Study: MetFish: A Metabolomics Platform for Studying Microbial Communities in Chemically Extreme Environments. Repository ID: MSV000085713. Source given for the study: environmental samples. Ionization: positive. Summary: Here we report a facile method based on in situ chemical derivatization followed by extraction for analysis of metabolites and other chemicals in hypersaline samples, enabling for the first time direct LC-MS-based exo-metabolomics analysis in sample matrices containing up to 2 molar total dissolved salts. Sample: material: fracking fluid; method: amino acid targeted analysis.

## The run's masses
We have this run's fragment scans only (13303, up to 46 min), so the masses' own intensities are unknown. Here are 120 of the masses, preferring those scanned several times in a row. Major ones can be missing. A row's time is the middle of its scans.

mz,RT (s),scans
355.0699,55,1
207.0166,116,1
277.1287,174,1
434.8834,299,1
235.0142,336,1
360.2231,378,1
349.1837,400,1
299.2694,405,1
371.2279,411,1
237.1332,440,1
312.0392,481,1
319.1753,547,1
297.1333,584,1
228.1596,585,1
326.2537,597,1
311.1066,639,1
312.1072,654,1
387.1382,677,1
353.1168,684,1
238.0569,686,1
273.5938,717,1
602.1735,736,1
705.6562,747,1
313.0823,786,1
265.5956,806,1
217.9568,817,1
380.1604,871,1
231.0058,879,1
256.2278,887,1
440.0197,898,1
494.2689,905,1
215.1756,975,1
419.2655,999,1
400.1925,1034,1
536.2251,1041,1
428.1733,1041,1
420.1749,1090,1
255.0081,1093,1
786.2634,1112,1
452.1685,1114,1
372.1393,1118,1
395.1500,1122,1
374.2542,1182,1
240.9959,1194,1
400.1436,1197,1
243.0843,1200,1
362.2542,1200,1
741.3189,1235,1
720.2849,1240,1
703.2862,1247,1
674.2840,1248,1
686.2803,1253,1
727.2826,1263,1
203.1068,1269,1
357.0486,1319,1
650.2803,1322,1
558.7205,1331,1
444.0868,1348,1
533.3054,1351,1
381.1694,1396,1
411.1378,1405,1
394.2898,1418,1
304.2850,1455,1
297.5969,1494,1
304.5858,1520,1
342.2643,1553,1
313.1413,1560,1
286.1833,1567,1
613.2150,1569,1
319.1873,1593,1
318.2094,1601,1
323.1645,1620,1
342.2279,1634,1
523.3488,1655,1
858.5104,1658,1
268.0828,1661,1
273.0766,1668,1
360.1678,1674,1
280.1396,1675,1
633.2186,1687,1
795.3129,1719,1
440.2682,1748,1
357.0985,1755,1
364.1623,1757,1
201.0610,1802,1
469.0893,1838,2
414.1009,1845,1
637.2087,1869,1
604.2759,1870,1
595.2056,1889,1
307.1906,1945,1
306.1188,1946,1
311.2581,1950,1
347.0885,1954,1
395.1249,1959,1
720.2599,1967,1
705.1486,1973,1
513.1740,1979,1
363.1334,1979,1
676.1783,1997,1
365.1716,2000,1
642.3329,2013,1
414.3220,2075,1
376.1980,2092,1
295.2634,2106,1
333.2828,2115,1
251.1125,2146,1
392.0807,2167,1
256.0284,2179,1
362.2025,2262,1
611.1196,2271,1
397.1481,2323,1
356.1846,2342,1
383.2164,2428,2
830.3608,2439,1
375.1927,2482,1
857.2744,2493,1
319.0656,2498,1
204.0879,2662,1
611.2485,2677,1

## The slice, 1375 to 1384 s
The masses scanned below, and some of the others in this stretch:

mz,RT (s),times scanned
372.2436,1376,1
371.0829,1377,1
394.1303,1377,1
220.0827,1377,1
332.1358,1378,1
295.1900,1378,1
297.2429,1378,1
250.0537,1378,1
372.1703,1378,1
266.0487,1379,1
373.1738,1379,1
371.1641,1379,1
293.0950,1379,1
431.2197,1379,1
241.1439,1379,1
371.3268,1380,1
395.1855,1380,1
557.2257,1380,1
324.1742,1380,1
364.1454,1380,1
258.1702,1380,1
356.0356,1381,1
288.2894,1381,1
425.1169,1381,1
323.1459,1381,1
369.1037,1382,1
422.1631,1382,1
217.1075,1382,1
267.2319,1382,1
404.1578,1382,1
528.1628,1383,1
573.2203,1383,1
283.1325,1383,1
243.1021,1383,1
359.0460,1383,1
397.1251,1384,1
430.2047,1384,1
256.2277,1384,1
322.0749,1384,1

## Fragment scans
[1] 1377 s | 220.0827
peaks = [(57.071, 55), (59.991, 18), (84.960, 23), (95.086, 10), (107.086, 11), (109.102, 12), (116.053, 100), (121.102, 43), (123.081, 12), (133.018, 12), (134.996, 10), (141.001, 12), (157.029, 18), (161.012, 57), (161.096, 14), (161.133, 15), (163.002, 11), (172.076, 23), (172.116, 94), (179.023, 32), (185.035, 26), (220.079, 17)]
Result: Low-mass fragments fit 57.071 C4H9+.

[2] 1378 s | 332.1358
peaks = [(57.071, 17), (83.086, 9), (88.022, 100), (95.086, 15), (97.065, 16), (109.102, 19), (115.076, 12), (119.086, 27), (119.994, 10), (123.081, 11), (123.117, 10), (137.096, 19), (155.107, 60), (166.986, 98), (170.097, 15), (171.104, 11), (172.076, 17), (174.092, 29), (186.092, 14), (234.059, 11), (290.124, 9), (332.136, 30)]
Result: Low-mass fragments fit 123.117 C9H15+, 123.081 C8H11O+, 119.086 C9H11+, 115.076 C6H11O2+, 109.102 C8H13+, 97.065 C6H9O+, 95.086 C7H11+, 83.086 C6H11+, 57.071 C4H9+.

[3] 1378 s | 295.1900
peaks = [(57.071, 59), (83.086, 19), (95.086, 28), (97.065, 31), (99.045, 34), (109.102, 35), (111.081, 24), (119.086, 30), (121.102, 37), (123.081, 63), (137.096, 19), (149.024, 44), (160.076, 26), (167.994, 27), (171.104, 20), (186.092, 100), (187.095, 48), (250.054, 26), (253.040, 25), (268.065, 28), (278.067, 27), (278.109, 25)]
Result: Low-mass fragments fit 123.081 C8H11O+, 121.102 C9H13+, 119.086 C9H11+, 111.081 C7H11O+, 109.102 C8H13+, 99.045 C5H7O2+, 97.065 C6H9O+, 95.086 C7H11+, 83.086 C6H11+, 57.071 C4H9+.

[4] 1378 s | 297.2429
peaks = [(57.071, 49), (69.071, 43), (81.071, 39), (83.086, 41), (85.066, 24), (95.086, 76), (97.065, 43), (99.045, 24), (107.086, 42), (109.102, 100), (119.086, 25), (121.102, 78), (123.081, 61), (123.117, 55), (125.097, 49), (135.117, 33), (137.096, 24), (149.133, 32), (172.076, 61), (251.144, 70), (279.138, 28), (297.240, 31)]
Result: C18H33O3+; most likely C18H32O3 as [M+H]+. No structure assigned. Confidence 0.92.
Fragment ions:
- m/z 57.071 C4H9+
- m/z 69.071 C5H9+
- m/z 81.071 C6H9+
- m/z 83.086 C6H11+
- m/z 85.066 C5H9O+
- m/z 95.086 C7H11+
- m/z 97.065 C6H9O+
- m/z 99.045 C5H7O2+
- m/z 107.086 C8H11+
- m/z 109.102 C8H13+
- m/z 119.086 C9H11+
- m/z 121.102 C9H13+
- m/z 123.081 C8H11O+
- m/z 123.117 C9H15+
- m/z 125.097 C8H13O+
- m/z 135.117 C10H15+
- m/z 137.096 C9H13O+
- m/z 149.133 C11H17+

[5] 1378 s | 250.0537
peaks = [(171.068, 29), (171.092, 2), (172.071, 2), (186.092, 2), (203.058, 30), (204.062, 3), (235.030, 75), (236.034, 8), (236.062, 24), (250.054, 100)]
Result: Composition C12H12NO3S+; not identified further. Confidence 0.99.
Fragment ions:
- m/z 171.068 C11H9NO+•
- m/z 203.058 C11H9NO3+•
- m/z 235.030 C11H9NO3S+•
- m/z 250.054 C12H12NO3S+ precursor

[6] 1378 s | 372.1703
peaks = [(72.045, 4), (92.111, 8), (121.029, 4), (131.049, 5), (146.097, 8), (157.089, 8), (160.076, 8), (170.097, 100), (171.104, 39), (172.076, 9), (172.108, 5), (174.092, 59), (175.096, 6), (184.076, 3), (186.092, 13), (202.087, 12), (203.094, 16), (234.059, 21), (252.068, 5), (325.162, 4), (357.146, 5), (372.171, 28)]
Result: Reads as calcium adduct ion (CaC13H33N2O5Cl+). Confidence 0.51.

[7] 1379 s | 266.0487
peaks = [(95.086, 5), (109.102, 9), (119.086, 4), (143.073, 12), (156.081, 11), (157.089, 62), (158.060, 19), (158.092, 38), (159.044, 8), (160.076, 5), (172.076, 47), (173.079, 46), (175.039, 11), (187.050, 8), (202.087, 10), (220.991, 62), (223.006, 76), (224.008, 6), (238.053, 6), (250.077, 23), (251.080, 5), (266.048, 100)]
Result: C12H12NO4S+; most likely C12H11NO4S as [M+H]+. No structure assigned. Confidence 0.82.
Fragment ions:
- m/z 119.086 C9H11+
- m/z 143.073 C10H9N+•
- m/z 156.081 C11H10N+
- m/z 157.089 C11H11N+•
- m/z 158.060 C10H8NO+
- m/z 159.044 C10H7O2+
- m/z 160.076 C10H10NO+
- m/z 172.076 C11H10NO+ loss of CH2O3S
- m/z 175.039 C10H7O3+ loss of C2H5NOS
- m/z 202.087 C12H12NO2+ loss of O2S
- m/z 223.006 C10H7O4S+ loss of C2H5N
- m/z 266.048 C12H12NO4S+ precursor

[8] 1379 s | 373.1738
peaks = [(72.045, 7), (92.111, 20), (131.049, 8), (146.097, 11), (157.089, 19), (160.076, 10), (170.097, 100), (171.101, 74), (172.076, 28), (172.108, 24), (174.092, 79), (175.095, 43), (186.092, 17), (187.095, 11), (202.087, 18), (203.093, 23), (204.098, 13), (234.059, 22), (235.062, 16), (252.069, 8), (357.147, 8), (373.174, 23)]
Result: Low-mass fragments fit 146.097 C10H12N+, 72.045 C3H6NO+.

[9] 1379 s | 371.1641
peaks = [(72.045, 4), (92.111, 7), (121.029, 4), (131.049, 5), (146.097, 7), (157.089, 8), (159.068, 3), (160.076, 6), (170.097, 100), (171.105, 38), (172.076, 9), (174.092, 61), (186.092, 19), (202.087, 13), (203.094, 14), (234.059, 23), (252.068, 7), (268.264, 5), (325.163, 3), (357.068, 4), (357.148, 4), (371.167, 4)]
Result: Low-mass fragments fit 146.097 C10H12N+.

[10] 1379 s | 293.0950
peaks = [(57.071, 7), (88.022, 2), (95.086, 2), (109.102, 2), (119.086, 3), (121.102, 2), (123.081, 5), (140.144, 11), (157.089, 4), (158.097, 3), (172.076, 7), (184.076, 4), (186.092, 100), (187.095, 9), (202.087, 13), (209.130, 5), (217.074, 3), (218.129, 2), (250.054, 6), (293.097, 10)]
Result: Best ion formula, uncertain: C14H17N2O3S+. Confidence 0.65.
Fragment ions:
- m/z 57.071 C4H9+
- m/z 123.081 C8H11O+
- m/z 172.076 C11H10NO+
- m/z 184.076 C12H10NO+
- m/z 186.092 C12H12NO+
- m/z 202.087 C12H12NO2+ loss of C2H5NOS
- m/z 250.054 C12H12NO3S+ loss of C2H5N
- m/z 293.097 C14H17N2O3S+ precursor

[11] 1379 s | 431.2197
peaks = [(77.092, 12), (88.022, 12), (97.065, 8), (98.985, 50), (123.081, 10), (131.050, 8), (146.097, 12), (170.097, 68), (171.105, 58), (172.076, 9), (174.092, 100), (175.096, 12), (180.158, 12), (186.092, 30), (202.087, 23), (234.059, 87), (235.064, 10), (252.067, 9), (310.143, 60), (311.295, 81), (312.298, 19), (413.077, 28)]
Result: Low-mass fragments fit 146.097 C10H12N+, 123.081 C8H11O+, 97.065 C6H9O+.

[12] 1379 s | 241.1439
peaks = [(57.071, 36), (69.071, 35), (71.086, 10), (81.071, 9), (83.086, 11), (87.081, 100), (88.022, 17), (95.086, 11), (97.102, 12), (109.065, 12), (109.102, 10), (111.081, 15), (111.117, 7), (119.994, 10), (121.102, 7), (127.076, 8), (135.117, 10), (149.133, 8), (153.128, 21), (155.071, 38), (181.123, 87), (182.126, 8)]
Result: Best ion formula, uncertain: C13H21O4+. Confidence 0.83.
Fragment ions:
- m/z 57.071 C4H9+
- m/z 69.071 C5H9+
- m/z 71.086 C5H11+
- m/z 81.071 C6H9+
- m/z 83.086 C6H11+
- m/z 87.081 C5H11O+
- m/z 95.086 C7H11+
- m/z 97.102 C7H13+
- m/z 109.065 C7H9O+
- m/z 109.102 C8H13+
- m/z 111.081 C7H11O+
- m/z 111.117 C8H15+
- m/z 121.102 C9H13+
- m/z 127.076 C7H11O2+
- m/z 135.117 C10H15+
- m/z 149.133 C11H17+ loss of C2H4O4
- m/z 153.128 C10H17O+ loss of C3H4O3
- m/z 155.071 C8H11O3+ loss of C5H10O
- m/z 181.123 C11H17O2+ loss of C2H4O2
Possible structures for C13H20O4 [M+H]+ (probability):
- 0.09 3,3-dimethyl-1,5-dioxacyclotridec-9-ene-6,13-dione, CC1(C)COC(=O)CCC=CCCC(=O)OC1
- 0.04 5,5-dimethyl-3,7-dioxabicyclo[7.2.2]tridecane-2,8-dione, CC1(C)COC(=O)C2CCC(CC2)C(=O)OC1
- 0.87 not listed

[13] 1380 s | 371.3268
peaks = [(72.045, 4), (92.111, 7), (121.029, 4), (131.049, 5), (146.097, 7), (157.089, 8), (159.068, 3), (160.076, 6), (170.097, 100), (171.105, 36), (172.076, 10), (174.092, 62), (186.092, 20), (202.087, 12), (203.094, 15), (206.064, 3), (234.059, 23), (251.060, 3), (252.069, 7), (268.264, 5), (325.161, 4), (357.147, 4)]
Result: Low-mass fragments fit 146.097 C10H12N+. Tentative formulas, best first: C21H43N2O3+ 0.49.

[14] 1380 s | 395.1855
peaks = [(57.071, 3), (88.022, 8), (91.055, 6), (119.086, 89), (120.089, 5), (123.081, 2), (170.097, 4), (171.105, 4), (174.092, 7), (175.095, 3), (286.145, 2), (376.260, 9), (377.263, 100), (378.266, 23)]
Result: Best ion formula, uncertain: C24H27O5+. This ion alone may not settle the call. Much of the strong signal is not assigned to this ion.

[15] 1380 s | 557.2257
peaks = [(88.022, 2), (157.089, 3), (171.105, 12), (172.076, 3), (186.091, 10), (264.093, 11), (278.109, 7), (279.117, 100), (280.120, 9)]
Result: Best ion formula, uncertain: C28H37N4O4S2+. Confidence 0.87. Likely class: Naphthalenes.
Fragment ions:
- m/z 264.093 C13H16N2O2S+•
- m/z 279.117 C14H19N2O2S+

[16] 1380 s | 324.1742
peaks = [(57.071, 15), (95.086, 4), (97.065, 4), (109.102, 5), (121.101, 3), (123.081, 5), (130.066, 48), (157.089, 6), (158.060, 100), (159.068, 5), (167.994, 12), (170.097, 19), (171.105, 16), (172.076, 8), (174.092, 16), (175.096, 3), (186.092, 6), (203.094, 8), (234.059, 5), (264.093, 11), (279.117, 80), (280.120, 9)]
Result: Precursor loses C2H7N to 279.117. Low-mass fragments fit 130.066 C9H8N+, 109.102 C8H13+, 57.071 C4H9+. Tentative formulas, best first: C16H26N3O2S+ 0.35.

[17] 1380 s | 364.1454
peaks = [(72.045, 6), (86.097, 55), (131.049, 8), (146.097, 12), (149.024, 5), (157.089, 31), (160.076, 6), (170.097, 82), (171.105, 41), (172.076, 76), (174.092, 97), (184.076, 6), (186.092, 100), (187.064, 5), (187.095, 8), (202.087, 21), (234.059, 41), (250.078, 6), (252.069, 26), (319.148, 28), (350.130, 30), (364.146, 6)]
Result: Reads as calcium adduct ion (CaC12H28N4O4S+). Confidence 0.52.

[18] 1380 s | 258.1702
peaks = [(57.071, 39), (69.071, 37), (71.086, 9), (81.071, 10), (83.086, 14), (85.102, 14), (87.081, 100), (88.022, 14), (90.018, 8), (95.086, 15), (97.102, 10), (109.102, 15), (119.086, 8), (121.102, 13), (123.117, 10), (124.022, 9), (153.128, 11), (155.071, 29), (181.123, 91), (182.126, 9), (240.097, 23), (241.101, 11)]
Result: C13H24NO4+; most likely C13H20O4 as [M+NH4]+. No structure assigned. Confidence 0.91.
Fragment ions:
- m/z 57.071 C4H9+
- m/z 69.071 C5H9+
- m/z 71.086 C5H11+
- m/z 81.071 C6H9+
- m/z 83.086 C6H11+
- m/z 85.102 C6H13+
- m/z 87.081 C5H11O+
- m/z 95.086 C7H11+
- m/z 97.102 C7H13+
- m/z 109.102 C8H13+
- m/z 119.086 C9H11+
- m/z 121.102 C9H13+
- m/z 123.117 C9H15+
- m/z 153.128 C10H17O+
- m/z 155.071 C8H11O3+
- m/z 181.123 C11H17O2+ loss of C2H7NO2

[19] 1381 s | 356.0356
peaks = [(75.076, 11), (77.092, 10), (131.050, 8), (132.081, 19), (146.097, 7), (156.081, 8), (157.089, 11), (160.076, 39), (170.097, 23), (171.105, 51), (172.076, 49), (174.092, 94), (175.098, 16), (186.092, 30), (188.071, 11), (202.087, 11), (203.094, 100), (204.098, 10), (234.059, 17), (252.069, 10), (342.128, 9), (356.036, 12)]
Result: Low-mass fragments fit 146.097 C10H12N+, 132.081 C9H10N+.

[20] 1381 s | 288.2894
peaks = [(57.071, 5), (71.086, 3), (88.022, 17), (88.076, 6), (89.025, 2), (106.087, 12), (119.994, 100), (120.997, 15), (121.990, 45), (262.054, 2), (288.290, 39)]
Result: Low-mass fragments fit 106.087 C4H12NO2+, 88.076 C4H10NO+, 57.071 C4H9+.

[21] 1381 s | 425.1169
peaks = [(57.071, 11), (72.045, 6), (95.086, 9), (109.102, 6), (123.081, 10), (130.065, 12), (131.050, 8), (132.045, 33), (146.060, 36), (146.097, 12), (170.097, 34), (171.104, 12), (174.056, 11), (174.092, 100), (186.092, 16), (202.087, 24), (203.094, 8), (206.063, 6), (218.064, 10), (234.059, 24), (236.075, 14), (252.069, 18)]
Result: Low-mass fragments fit 146.097 C10H12N+, 130.065 C9H8N+, 123.081 C8H11O+, 109.102 C8H13+, 95.086 C7H11+, 72.045 C3H6NO+, 57.071 C4H9+. Tentative formulas, best first: C22H21N2O5S+ 0.45.

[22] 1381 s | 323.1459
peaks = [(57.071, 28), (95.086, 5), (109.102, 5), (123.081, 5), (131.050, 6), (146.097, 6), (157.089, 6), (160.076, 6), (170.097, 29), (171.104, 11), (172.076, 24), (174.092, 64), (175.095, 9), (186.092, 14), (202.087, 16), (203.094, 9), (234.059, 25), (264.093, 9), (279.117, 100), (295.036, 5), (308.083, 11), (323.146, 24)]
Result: Low-mass fragments fit 123.081 C8H11O+, 95.086 C7H11+, 57.071 C4H9+.

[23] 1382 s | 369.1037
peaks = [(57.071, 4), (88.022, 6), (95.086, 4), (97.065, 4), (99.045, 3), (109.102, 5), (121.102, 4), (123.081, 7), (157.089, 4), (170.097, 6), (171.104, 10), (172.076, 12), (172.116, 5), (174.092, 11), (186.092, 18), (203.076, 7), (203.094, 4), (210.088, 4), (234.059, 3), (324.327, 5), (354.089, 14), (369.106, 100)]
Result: Low-mass fragments fit 121.102 C9H13+, 109.102 C8H13+, 99.045 C5H7O2+, 97.065 C6H9O+, 95.086 C7H11+, 57.071 C4H9+.

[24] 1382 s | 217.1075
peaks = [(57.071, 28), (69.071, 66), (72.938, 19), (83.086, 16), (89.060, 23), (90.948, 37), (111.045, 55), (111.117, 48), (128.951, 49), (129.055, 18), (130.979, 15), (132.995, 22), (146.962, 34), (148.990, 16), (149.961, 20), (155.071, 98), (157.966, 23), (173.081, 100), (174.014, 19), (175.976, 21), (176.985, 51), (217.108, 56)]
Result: C10H17O5+; most likely C10H16O5 as [M+H]+. No structure assigned. Confidence 0.81.
Fragment ions:
- m/z 57.071 C4H9+
- m/z 69.071 C5H9+
- m/z 83.086 C6H11+
- m/z 89.060 C4H9O2+
- m/z 111.045 C6H7O2+
- m/z 111.117 C8H15+
- m/z 129.055 C6H9O3+ loss of C4H8O2
- m/z 155.071 C8H11O3+ loss of C2H6O2
- m/z 173.081 C8H13O4+ loss of C2H4O
- m/z 217.108 C10H17O5+ precursor

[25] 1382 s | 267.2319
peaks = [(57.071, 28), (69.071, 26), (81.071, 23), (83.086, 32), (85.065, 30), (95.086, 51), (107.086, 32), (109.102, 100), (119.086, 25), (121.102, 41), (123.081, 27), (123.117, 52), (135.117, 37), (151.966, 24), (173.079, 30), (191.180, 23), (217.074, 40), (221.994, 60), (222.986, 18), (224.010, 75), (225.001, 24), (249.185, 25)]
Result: Best ion formula, uncertain: C17H31O2+. Confidence 0.81.
Fragment ions:
- m/z 57.071 C4H9+
- m/z 69.071 C5H9+
- m/z 81.071 C6H9+
- m/z 83.086 C6H11+
- m/z 85.065 C5H9O+
- m/z 95.086 C7H11+
- m/z 107.086 C8H11+
- m/z 109.102 C8H13+
- m/z 119.086 C9H11+
- m/z 121.102 C9H13+
- m/z 123.081 C8H11O+
- m/z 123.117 C9H15+
- m/z 135.117 C10H15+
- m/z 191.180 C14H23+ loss of C3H8O2

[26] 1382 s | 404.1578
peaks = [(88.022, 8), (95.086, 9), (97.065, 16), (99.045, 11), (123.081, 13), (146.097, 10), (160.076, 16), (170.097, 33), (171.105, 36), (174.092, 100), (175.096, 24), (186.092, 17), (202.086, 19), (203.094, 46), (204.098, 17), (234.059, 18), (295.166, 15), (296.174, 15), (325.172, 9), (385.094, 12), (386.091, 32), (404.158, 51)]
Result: Low-mass fragments fit 146.097 C10H12N+, 123.081 C8H11O+, 99.045 C5H7O2+, 97.065 C6H9O+, 95.086 C7H11+.

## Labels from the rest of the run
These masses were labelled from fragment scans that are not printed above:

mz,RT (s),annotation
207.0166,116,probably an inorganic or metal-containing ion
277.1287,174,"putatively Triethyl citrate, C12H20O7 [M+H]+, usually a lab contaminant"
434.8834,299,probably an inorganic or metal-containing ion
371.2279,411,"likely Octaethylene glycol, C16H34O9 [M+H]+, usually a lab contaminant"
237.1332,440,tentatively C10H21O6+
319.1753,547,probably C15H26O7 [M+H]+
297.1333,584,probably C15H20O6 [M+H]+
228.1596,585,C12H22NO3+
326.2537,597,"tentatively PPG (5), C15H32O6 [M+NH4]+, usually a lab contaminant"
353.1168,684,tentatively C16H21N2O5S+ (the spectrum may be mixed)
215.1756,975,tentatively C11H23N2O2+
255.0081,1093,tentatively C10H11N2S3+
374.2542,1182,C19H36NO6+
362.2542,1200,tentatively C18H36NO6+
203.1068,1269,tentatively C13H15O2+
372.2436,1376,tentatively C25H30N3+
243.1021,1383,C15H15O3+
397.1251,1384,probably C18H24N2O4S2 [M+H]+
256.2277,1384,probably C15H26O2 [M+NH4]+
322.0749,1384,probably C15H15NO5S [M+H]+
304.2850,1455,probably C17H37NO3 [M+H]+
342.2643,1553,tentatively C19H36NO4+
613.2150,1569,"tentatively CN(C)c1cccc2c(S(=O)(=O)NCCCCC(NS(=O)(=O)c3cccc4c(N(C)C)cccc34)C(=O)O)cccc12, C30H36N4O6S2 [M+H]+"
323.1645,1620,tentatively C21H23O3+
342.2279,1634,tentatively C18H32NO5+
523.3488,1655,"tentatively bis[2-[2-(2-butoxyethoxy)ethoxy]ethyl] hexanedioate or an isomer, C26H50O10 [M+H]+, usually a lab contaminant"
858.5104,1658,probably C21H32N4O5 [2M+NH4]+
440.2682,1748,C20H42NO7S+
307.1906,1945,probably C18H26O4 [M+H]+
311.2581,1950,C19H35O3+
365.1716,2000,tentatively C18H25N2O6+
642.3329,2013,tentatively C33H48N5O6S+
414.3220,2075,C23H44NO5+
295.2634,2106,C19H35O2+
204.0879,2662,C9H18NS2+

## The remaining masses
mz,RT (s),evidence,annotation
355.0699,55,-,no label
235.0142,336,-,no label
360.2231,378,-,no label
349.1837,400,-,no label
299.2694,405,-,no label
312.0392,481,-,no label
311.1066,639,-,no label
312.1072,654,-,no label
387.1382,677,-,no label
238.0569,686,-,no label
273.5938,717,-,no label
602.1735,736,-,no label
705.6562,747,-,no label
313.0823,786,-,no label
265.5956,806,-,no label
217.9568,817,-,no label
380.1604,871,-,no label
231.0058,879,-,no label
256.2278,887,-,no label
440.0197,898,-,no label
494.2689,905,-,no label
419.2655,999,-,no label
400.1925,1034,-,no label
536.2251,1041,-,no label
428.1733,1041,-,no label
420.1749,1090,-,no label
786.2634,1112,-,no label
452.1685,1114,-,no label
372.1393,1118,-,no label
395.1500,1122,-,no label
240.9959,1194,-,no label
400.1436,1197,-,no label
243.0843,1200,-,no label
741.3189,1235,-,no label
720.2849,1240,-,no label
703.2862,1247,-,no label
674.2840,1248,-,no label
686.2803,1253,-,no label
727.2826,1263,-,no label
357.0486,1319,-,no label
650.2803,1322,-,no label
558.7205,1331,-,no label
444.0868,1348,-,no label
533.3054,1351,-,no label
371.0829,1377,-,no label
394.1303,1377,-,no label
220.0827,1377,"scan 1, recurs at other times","no label (perhaps background, or a peak's tail)"
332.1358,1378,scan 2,no label
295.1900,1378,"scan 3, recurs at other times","no label (perhaps background, or a peak's tail)"
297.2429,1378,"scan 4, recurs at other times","probably C18H32O3 [M+H]+ (perhaps background, or a peak's tail)"
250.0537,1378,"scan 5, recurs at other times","C12H12NO3S+ (perhaps background, or a peak's tail)"
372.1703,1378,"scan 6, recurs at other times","probably a calcium adduct ion (perhaps background, or a peak's tail)"
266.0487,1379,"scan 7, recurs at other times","probably C12H11NO4S [M+H]+ (perhaps background, or a peak's tail)"
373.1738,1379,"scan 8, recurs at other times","no label (perhaps background, or a peak's tail)"
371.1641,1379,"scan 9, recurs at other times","no label (perhaps background, or a peak's tail)"
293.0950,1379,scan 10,tentatively C14H17N2O3S+
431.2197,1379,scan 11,no label
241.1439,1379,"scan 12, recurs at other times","tentatively C13H21O4+ (perhaps background, or a peak's tail)"
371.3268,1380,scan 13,no label
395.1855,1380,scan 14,tentatively C24H27O5+ (the spectrum may be mixed)
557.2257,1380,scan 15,tentatively C28H37N4O4S2+
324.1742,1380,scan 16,no label
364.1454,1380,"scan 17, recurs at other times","probably a calcium adduct ion (perhaps background, or a peak's tail)"
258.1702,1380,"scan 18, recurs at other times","probably C13H20O4 [M+NH4]+ (perhaps background, or a peak's tail)"
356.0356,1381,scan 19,no label
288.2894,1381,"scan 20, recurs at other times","no label (perhaps background, or a peak's tail)"
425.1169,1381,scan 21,no label
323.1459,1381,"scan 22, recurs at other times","no label (perhaps background, or a peak's tail)"
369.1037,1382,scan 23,no label
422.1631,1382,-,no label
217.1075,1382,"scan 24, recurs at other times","probably C10H16O5 [M+H]+ (perhaps background, or a peak's tail)"
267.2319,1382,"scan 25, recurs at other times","tentatively C17H31O2+ (perhaps background, or a peak's tail)"
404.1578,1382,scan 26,no label
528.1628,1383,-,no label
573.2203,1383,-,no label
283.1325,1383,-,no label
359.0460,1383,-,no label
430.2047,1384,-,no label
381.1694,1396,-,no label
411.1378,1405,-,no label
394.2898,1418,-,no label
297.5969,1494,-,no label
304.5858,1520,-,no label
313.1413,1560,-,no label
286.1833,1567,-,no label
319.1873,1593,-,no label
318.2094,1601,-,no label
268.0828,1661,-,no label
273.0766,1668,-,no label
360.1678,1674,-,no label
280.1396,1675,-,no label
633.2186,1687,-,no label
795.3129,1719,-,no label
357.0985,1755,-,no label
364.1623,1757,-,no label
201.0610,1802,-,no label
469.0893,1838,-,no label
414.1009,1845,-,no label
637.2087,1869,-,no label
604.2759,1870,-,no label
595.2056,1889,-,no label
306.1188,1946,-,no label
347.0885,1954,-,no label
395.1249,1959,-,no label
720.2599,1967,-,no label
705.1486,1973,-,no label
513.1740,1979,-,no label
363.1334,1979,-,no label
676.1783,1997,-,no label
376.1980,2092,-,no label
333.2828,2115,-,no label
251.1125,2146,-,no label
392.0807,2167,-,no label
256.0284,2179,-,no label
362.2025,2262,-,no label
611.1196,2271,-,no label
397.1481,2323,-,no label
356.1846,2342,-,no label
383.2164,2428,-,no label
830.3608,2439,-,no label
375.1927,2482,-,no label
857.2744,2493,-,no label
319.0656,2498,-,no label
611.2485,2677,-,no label